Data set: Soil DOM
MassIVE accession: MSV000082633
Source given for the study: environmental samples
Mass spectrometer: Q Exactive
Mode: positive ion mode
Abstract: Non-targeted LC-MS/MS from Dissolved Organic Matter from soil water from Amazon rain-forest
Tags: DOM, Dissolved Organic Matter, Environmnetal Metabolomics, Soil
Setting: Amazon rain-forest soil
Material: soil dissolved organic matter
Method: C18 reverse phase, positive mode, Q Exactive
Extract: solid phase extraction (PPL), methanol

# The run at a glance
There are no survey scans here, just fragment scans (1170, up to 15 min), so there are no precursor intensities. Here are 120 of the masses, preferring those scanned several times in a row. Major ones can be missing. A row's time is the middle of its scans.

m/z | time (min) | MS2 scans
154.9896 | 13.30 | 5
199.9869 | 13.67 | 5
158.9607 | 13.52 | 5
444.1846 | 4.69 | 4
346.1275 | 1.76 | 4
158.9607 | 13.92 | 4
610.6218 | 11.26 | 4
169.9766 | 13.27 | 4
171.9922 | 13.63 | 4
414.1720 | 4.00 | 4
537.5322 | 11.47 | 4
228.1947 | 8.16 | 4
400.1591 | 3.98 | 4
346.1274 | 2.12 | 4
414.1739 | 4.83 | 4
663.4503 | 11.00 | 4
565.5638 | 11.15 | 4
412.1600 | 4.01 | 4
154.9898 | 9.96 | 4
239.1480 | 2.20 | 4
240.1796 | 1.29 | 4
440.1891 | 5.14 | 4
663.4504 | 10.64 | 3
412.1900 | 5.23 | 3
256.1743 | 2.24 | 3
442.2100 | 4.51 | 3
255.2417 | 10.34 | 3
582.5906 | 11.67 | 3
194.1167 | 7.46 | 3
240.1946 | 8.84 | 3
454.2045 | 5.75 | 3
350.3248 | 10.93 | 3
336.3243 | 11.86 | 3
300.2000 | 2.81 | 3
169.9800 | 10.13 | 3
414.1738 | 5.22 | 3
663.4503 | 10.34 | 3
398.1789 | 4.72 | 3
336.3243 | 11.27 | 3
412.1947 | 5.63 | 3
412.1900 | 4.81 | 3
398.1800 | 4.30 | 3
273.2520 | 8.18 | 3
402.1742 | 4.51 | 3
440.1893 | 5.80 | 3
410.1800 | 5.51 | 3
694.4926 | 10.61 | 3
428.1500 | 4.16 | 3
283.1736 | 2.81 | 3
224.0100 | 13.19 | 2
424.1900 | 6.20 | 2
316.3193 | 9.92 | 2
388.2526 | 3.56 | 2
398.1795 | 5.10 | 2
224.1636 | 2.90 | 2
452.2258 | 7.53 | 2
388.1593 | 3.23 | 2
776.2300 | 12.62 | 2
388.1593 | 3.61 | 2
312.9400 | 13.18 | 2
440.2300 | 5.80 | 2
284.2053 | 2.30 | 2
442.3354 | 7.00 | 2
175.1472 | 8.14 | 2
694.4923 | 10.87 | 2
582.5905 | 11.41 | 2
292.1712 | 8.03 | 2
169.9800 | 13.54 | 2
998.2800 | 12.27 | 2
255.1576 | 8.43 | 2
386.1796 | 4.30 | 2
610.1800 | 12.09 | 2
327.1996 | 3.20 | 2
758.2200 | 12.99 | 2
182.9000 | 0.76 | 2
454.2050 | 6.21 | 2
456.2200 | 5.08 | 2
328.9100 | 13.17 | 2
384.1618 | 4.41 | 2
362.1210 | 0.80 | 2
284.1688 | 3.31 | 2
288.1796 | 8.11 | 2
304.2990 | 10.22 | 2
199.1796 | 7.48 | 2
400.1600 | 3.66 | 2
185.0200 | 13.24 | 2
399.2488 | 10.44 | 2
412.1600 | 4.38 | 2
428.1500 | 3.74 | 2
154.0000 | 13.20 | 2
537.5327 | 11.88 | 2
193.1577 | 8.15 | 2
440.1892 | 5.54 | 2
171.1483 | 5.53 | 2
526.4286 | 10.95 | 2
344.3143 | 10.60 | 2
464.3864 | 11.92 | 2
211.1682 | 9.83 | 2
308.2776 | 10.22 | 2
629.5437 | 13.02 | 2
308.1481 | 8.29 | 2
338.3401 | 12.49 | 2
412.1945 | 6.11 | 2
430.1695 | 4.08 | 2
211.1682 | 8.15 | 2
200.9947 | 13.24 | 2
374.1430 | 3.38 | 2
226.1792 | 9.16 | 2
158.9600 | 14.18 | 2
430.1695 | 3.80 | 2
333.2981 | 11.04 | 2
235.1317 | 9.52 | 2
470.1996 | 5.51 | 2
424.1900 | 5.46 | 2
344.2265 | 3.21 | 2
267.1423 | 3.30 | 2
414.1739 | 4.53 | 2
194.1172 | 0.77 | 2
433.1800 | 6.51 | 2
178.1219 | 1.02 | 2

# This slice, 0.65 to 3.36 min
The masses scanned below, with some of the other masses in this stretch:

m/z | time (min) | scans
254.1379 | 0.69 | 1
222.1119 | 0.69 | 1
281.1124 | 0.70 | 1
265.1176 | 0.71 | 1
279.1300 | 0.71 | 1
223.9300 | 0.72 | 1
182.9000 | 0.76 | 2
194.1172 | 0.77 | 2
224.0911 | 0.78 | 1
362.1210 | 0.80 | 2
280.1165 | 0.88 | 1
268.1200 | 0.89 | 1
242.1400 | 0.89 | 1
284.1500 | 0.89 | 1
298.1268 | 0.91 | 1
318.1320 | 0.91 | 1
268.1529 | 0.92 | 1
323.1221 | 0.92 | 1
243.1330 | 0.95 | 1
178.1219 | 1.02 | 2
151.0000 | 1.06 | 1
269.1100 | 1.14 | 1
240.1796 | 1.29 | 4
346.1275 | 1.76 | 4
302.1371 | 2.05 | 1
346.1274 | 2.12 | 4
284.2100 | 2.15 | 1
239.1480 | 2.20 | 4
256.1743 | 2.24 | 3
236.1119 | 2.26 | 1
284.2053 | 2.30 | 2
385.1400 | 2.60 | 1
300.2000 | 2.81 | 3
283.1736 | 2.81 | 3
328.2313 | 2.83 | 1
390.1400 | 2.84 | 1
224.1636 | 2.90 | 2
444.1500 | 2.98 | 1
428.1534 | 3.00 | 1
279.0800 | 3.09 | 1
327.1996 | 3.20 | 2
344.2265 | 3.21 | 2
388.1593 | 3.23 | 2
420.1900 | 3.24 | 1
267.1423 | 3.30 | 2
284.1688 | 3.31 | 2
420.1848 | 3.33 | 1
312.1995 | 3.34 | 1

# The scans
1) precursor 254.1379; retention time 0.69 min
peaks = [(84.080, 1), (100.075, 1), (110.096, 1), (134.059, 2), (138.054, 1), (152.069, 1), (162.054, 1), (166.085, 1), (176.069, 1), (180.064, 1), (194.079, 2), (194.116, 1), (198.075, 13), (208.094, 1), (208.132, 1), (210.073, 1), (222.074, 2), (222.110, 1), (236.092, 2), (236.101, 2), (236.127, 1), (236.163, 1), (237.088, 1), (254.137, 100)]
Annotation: Ion formula probably C13H20NO4+.
Annotated peaks:
  100.075: C5H10NO+ loss of C8H10O3
  110.096: C7H12N+ loss of C6H8O4
  134.059: C8H8NO+ loss of C5H12O3
  138.054: C7H8NO2+ loss of C6H12O2
  152.069: C8H10NO2+ loss of C5H10O2
  166.085: C9H12NO2+ loss of C4H8O2
  194.116: C11H16NO2+ loss of C2H4O2
  198.075: C9H12NO4+ loss of C4H8
  208.132: C12H18NO2+ loss of CH2O2
  236.127: C13H18NO3+ loss of H2O
  254.137: C13H20NO4+ precursor

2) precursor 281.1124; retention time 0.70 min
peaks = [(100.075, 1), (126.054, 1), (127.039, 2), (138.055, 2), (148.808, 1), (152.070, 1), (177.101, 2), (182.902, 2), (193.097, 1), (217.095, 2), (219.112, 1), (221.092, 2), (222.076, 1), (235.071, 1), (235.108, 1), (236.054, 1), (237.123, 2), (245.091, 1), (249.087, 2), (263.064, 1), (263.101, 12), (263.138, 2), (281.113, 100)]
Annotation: Likely formula C13H16N2O5 ([M+H]+, ion C13H17N2O5+).
Annotated peaks:
  100.075: C5H10NO+ loss of C8H7NO4
  126.054: C6H8NO2+ loss of C7H9NO3
  127.039: C6H7O3+ loss of C7H10N2O2
  138.055: C7H8NO2+ loss of C6H9NO3
  152.070: C8H10NO2+ loss of C5H7NO3
  177.101: C10H13N2O+ loss of C3H4O4
  193.097: C10H13N2O2+ loss of C3H4O3
  217.095: C12H13N2O2+ loss of CH2O2 + H2O
  219.112: C12H15N2O2+ loss of CH2O3
  221.092: C11H13N2O3+ loss of C2H4O2
  222.076: C11H12NO4+ loss of C2H5NO
  236.054: C11H10NO5+ loss of C2H7N
  237.123: C12H17N2O3+ loss of CO2
  245.091: C13H13N2O3+ loss of 2 H2O
  249.087: C12H13N2O4+ loss of CH4O
  263.101: C13H15N2O4+ loss of H2O
  281.113: C13H17N2O5+ precursor

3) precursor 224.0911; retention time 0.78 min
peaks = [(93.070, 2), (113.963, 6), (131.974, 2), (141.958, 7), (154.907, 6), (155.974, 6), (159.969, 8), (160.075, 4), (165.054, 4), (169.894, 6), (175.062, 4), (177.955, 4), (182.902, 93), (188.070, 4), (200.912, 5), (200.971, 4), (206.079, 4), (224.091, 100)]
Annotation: Ion formula probably C11H14NO4+.

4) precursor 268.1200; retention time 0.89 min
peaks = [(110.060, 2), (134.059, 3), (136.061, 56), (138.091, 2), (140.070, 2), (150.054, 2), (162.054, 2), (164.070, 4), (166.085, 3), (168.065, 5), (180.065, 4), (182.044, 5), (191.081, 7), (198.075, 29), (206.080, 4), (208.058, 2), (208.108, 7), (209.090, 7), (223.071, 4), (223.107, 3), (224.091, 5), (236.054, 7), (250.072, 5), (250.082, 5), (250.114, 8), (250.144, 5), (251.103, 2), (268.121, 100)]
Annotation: Low-mass fragments fit 136.061 C5H6N5+. Often a marker: 136.061 (protonated adenine); isomers are possible.

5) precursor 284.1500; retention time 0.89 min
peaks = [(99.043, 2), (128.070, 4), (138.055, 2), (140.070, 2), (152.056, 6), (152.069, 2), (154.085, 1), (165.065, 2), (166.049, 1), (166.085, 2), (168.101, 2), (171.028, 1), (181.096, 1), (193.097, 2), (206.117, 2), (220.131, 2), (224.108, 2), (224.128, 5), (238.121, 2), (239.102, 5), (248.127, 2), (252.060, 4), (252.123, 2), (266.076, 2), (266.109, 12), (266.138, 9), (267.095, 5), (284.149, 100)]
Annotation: Low-mass fragments fit 140.070 C7H10NO2+, 138.055 C7H8NO2+, 128.070 C6H10NO2+, 99.043 C5H7O2+.

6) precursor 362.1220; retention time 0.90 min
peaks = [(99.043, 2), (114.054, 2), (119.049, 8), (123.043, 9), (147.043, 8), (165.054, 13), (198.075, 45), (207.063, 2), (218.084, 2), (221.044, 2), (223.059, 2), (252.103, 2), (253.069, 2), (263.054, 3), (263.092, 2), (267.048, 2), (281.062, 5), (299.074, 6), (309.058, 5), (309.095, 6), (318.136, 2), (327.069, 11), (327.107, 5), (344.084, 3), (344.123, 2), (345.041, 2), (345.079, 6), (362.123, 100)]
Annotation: Ion formula probably C18H20NO7+.
Annotated peaks:
  99.043: C5H7O2+
  119.049: C8H7O+
  123.043: C7H7O2+
  147.043: C9H7O2+
  165.054: C9H9O3+ loss of C9H11NO4
  198.075: C9H12NO4+ loss of C9H8O3
  221.044: C11H9O5+ loss of C7H11NO2
  223.059: C11H11O5+ loss of C7H9NO2
  253.069: C12H13O6+ loss of C6H7NO
  263.054: C13H11O6+ loss of C5H9NO
  267.048: C12H11O7+ loss of C6H9N
  309.095: C15H17O7+ loss of C3H3N
  327.107: C18H17NO5+•
  362.123: C18H20NO7+ precursor

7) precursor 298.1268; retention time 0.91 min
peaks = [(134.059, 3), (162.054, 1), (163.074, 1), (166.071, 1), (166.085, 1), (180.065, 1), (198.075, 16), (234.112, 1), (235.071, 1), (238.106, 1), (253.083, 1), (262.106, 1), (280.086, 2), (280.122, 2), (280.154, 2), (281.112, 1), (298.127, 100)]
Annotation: Ion formula probably C14H20NO6+.
Annotated peaks:
  134.059: C8H8NO+ loss of C6H12O5
  162.054: C9H8NO2+ loss of C5H12O4
  166.085: C9H12NO2+ loss of C5H8O4
  198.075: C9H12NO4+ loss of C5H8O2
  238.106: C12H16NO4+ loss of C2H4O2
  298.127: C14H20NO6+ precursor
Chance of each structure for C14H19NO6 [M+H]+:
  COc1cc(NC(=O)OC(C)(C)C)c(C(=O)O)cc1OC, p=0.12
  CC(C)(C)OC(=O)N1C(=O)C=CC1C12OCC(C)(CO1)O2, p=0.10
  CC(C)(C)OC(=O)N1C(=O)C=CC1C12OCCC(CO1)O2, p=0.04
  none of these, p=0.74

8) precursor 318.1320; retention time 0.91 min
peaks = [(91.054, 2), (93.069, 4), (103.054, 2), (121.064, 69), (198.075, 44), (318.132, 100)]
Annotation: Likely formula C17H19NO5 ([M+H]+, ion C17H20NO5+).
Annotated peaks:
  93.069: C7H9+
  121.064: C8H9O+ loss of C9H11NO4
  198.075: C9H12NO4+ loss of C8H8O
  318.132: C17H20NO5+ precursor

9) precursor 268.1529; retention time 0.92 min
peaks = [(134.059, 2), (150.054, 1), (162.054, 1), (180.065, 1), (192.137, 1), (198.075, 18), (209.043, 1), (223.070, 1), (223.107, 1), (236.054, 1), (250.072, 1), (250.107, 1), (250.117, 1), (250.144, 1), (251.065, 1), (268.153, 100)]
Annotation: Likely formula C14H21NO4 ([M+H]+, ion C14H22NO4+).
Annotated peaks:
  134.059: C8H8NO+ loss of C6H14O3
  180.065: C9H10NO3+ loss of C5H12O
  198.075: C9H12NO4+ loss of C5H10
  268.153: C14H22NO4+ precursor

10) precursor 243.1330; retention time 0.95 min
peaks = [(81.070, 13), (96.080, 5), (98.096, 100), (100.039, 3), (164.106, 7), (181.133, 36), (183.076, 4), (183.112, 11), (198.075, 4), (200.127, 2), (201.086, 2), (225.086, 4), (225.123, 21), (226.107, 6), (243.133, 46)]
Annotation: Composition C11H19N2O4+; not identified further.
Annotated peaks:
  81.070: C6H9+ loss of C5H10N2O4
  96.080: C6H10N+ loss of C5H9NO4
  98.096: C6H12N+ loss of C5H7NO4
  164.106: C10H14NO+ loss of CH5NO3
  181.133: C10H17N2O+ loss of CH2O3
  183.076: C8H11N2O3+ loss of C3H8O
  183.112: C9H15N2O2+ loss of C2H4O2
  198.075: C9H12NO4+ loss of C2H7N
  225.123: C11H17N2O3+ loss of H2O
  226.107: C11H16NO4+ loss of NH3
  243.133: C11H19N2O4+ precursor

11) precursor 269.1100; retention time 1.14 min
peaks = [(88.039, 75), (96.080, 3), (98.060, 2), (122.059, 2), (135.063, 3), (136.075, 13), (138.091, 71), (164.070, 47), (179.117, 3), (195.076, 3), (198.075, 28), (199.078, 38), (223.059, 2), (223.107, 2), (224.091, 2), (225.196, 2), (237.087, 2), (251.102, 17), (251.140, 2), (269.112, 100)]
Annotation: Formula candidates: C10H18N2NaO5+ 0.20. Low-mass fragments fit 138.091 C8H12NO+, 88.039 C3H6NO2+.

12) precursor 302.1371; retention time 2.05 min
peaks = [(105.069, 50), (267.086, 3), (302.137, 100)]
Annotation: Ion formula probably C17H20NO4+.
Annotated peaks:
  105.069: C8H9+ loss of C9H11NO4
  302.137: C17H20NO4+ precursor

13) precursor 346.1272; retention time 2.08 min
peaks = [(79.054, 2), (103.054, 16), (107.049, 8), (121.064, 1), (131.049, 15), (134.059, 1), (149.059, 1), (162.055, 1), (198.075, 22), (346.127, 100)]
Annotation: Ion formula probably C18H20NO6+.
Annotated peaks:
  79.054: C6H7+
  103.054: C8H7+
  107.049: C7H7O+
  131.049: C9H7O+
  149.059: C9H9O2+ loss of C9H11NO4
  198.075: C9H12NO4+ loss of C9H8O2
  346.127: C18H20NO6+ precursor

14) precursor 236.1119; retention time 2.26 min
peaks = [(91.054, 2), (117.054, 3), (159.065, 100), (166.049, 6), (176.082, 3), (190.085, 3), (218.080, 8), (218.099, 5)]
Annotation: [M+NH4]+ of C9H14O6, probably triacetin, CC(=O)OCC(COC(C)=O)OC(C)=O.
Annotated peaks:
  159.065: C7H11O4+ loss of C2H7NO2
  166.049: C8H8NO3+
Chance of each structure for C9H14O6 [M+NH4]+:
  triacetin, CC(=O)OCC(COC(C)=O)OC(C)=O, p=0.88
  none of these, p=0.12

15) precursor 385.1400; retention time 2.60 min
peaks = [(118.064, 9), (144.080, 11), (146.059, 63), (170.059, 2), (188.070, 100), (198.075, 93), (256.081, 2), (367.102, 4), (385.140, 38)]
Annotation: Low-mass fragments fit 144.080 C10H10N+, 118.064 C8H8N+.

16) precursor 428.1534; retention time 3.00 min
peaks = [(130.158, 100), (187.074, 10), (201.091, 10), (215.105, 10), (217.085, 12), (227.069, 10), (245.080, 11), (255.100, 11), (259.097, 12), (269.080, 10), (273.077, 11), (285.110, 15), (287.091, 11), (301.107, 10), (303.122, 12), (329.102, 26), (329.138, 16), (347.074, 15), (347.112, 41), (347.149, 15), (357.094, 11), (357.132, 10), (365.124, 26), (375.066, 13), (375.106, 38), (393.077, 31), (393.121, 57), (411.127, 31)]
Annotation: Composition C19H26NO10+; not identified further.
Annotated peaks:
  187.074: C12H11O2+
  201.091: C13H13O2+
  215.105: C14H15O2+
  217.085: C13H13O3+
  227.069: C14H11O3+
  245.080: C14H13O4+ loss of C5H13NO6
  255.100: C16H15O3+
  269.080: C16H13O4+
  285.110: C17H17O4+
  287.091: C16H15O5+
  303.122: C17H19O5+ loss of C2H7NO5
  329.102: C18H17O6+
  347.074: C17H15O8+
  347.112: C18H19O7+
  357.094: C19H17O7+
  375.106: C19H19O8+ loss of 2 H2O + NH3
  411.127: C19H23O10+ loss of NH3

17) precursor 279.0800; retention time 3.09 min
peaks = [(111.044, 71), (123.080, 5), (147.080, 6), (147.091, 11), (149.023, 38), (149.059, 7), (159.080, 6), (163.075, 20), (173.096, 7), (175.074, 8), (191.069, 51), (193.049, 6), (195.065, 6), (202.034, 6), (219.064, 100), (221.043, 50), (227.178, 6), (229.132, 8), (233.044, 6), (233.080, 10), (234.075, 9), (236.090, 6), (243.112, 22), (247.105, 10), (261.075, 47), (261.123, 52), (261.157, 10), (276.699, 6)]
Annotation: Low-mass fragments fit 147.091 C9H11N2+, 123.080 C8H11O+, 111.044 C6H7O2+.

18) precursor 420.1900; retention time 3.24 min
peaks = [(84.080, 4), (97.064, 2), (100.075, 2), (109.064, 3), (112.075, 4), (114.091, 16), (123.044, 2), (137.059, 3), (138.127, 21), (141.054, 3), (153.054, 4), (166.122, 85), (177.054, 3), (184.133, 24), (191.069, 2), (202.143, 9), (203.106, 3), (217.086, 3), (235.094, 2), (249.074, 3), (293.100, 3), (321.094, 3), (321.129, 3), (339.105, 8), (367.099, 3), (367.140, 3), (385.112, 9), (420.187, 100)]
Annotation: Formula candidates: C24H26N3O4+ 0.66. Top candidate: [M+H]+ of C24H25N3O4. Under C24H26N3O4+: fragment formulas: 184.133 C10H18NO2+, 166.122 C10H16NO+, 153.054 C8H9O3+, 138.127 C9H16N+, 114.091 C6H12NO+, 112.075 C6H10NO+, 84.080 C5H10N+.

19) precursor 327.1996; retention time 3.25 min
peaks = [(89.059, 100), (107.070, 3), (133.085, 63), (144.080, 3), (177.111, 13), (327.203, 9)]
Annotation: C14H30O8, seen as [M+H]+; assigned to heptaethylene glycol, OCCOCCOCCOCCOCCOCCOCCO. Class: Organooxygen compounds.
Annotated peaks:
  89.059: C4H9O2+
  133.085: C6H13O3+ loss of C8H18O5
  177.111: C8H17O4+ loss of C6H14O4
  327.203: C14H31O8+ precursor
Chance of each structure for C14H30O8 [M+H]+:
  heptaethylene glycol, OCCOCCOCCOCCOCCOCCOCCO, p=0.97
  none of these, p=0.03

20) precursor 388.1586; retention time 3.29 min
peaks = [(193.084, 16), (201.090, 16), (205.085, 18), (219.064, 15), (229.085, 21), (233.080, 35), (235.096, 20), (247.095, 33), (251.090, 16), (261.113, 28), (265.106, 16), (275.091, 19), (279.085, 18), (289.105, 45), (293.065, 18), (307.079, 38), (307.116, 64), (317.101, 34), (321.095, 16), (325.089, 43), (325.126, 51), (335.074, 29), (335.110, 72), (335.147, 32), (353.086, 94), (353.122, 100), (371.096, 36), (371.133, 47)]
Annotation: Likely formula C17H22O9 ([M+NH4]+, ion C17H26NO9+).
Annotated peaks:
  193.084: C11H13O3+ loss of C6H13NO6
  201.090: C13H13O2+
  205.085: C12H13O3+ loss of C5H13NO6
  229.085: C14H13O3+
  235.096: C13H15O4+ loss of C4H11NO5
  247.095: C14H15O4+
  251.090: C13H15O5+ loss of C4H11NO4
  265.106: C14H17O5+ loss of C3H9NO4
  275.091: C15H15O5+
  279.085: C14H15O6+
  289.105: C16H17O5+
  293.065: C14H13O7+
  307.079: C15H15O7+
  307.116: C16H19O6+
  317.101: C17H17O6+
  321.095: C16H17O7+
  325.126: C16H21O7+ loss of CH5NO2
  335.110: C17H19O7+ loss of 2 H2O + NH3
  353.122: C17H21O8+ loss of H2O + NH3
  371.133: C17H23O9+ loss of NH3

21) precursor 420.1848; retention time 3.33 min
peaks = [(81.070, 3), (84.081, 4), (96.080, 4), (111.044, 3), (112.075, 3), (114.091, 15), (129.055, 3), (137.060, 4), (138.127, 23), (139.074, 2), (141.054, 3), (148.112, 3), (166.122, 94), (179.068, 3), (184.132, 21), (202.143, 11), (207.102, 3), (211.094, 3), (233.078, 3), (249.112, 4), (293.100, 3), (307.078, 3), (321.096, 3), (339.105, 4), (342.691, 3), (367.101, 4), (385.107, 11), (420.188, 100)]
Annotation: Low-mass fragments fit 166.122 C10H16NO+, 138.127 C9H16N+, 114.091 C6H12NO+.

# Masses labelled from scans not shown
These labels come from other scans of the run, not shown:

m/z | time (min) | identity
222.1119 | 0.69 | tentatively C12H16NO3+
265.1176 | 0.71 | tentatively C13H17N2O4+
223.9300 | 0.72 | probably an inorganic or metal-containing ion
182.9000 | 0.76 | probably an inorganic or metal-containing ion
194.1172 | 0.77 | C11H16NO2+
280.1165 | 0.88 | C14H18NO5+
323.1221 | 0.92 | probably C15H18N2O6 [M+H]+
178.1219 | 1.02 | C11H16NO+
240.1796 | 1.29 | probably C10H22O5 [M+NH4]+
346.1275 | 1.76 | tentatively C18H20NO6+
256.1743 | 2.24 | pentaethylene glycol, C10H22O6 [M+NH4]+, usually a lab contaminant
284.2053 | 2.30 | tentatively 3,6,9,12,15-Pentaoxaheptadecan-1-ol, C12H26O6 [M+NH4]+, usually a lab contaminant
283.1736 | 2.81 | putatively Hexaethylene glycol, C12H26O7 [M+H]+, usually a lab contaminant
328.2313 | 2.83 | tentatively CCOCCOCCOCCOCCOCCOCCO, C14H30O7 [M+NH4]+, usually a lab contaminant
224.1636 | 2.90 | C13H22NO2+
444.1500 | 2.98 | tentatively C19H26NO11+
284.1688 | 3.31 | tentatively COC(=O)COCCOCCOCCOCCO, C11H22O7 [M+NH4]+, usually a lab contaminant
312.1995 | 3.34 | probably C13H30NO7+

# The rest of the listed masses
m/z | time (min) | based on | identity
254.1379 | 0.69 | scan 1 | tentatively C13H20NO4+
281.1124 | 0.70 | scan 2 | probably C13H16N2O5 [M+H]+
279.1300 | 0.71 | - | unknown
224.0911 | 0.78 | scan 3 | tentatively C11H14NO4+
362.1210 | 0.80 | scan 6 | tentatively C18H20NO7+
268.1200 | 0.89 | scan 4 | unknown
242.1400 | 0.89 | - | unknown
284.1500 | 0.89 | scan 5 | unknown
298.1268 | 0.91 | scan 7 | tentatively C14H20NO6+
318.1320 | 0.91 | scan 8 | probably C17H19NO5 [M+H]+
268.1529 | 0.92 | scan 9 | probably C14H21NO4 [M+H]+
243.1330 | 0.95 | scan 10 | C11H19N2O4+
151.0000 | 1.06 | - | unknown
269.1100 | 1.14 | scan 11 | unknown
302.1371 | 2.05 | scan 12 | tentatively C17H20NO4+
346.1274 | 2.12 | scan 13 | tentatively C18H20NO6+
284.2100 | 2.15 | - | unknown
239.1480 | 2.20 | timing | probably [M+H]+ of the molecule that gives 256.1743 (pentaethylene glycol), usually a lab contaminant
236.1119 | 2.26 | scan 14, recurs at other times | likely triacetin, C9H14O6 [M+NH4]+ (perhaps background, or a peak's tail)
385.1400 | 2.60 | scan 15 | unknown
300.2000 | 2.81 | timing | probably [M+NH4]+ of the molecule that gives 283.1736 (putatively Hexaethylene glycol), usually a lab contaminant
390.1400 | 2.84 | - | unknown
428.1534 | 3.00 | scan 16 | C19H26NO10+
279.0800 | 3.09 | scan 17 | unknown
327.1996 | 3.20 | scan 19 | heptaethylene glycol, C14H30O8 [M+H]+, usually a lab contaminant
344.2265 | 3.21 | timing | probably [M+NH4]+ of the molecule that gives 327.1996 (heptaethylene glycol), usually a lab contaminant
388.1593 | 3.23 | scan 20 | probably C17H22O9 [M+NH4]+
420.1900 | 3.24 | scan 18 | unknown
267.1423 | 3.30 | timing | probably [M+H]+ of the molecule that gives 284.1688 (tentatively COC(=O)COCCOCCOCCOCCO), usually a lab contaminant
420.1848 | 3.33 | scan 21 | unknown

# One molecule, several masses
- At 2.24 min, 2 masses probably come from one molecule, pentaethylene glycol (C10H22O6), usually a lab contaminant: 256.1743 [M+NH4]+ and 239.1480 [M+H]+.
- At 2.81 min, 2 masses probably come from one molecule, putatively Hexaethylene glycol (C12H26O7), usually a lab contaminant: 283.1736 [M+H]+ and 300.2000 [M+NH4]+.
- At 3.20 min, 2 masses probably come from one molecule, heptaethylene glycol (C14H30O8), usually a lab contaminant: 327.1996 [M+H]+ and 344.2265 [M+NH4]+.
- At 3.31 min, 2 masses probably come from one molecule, tentatively COC(=O)COCCOCCOCCOCCO (C11H22O7), usually a lab contaminant: 284.1688 [M+NH4]+ and 267.1423 [M+H]+.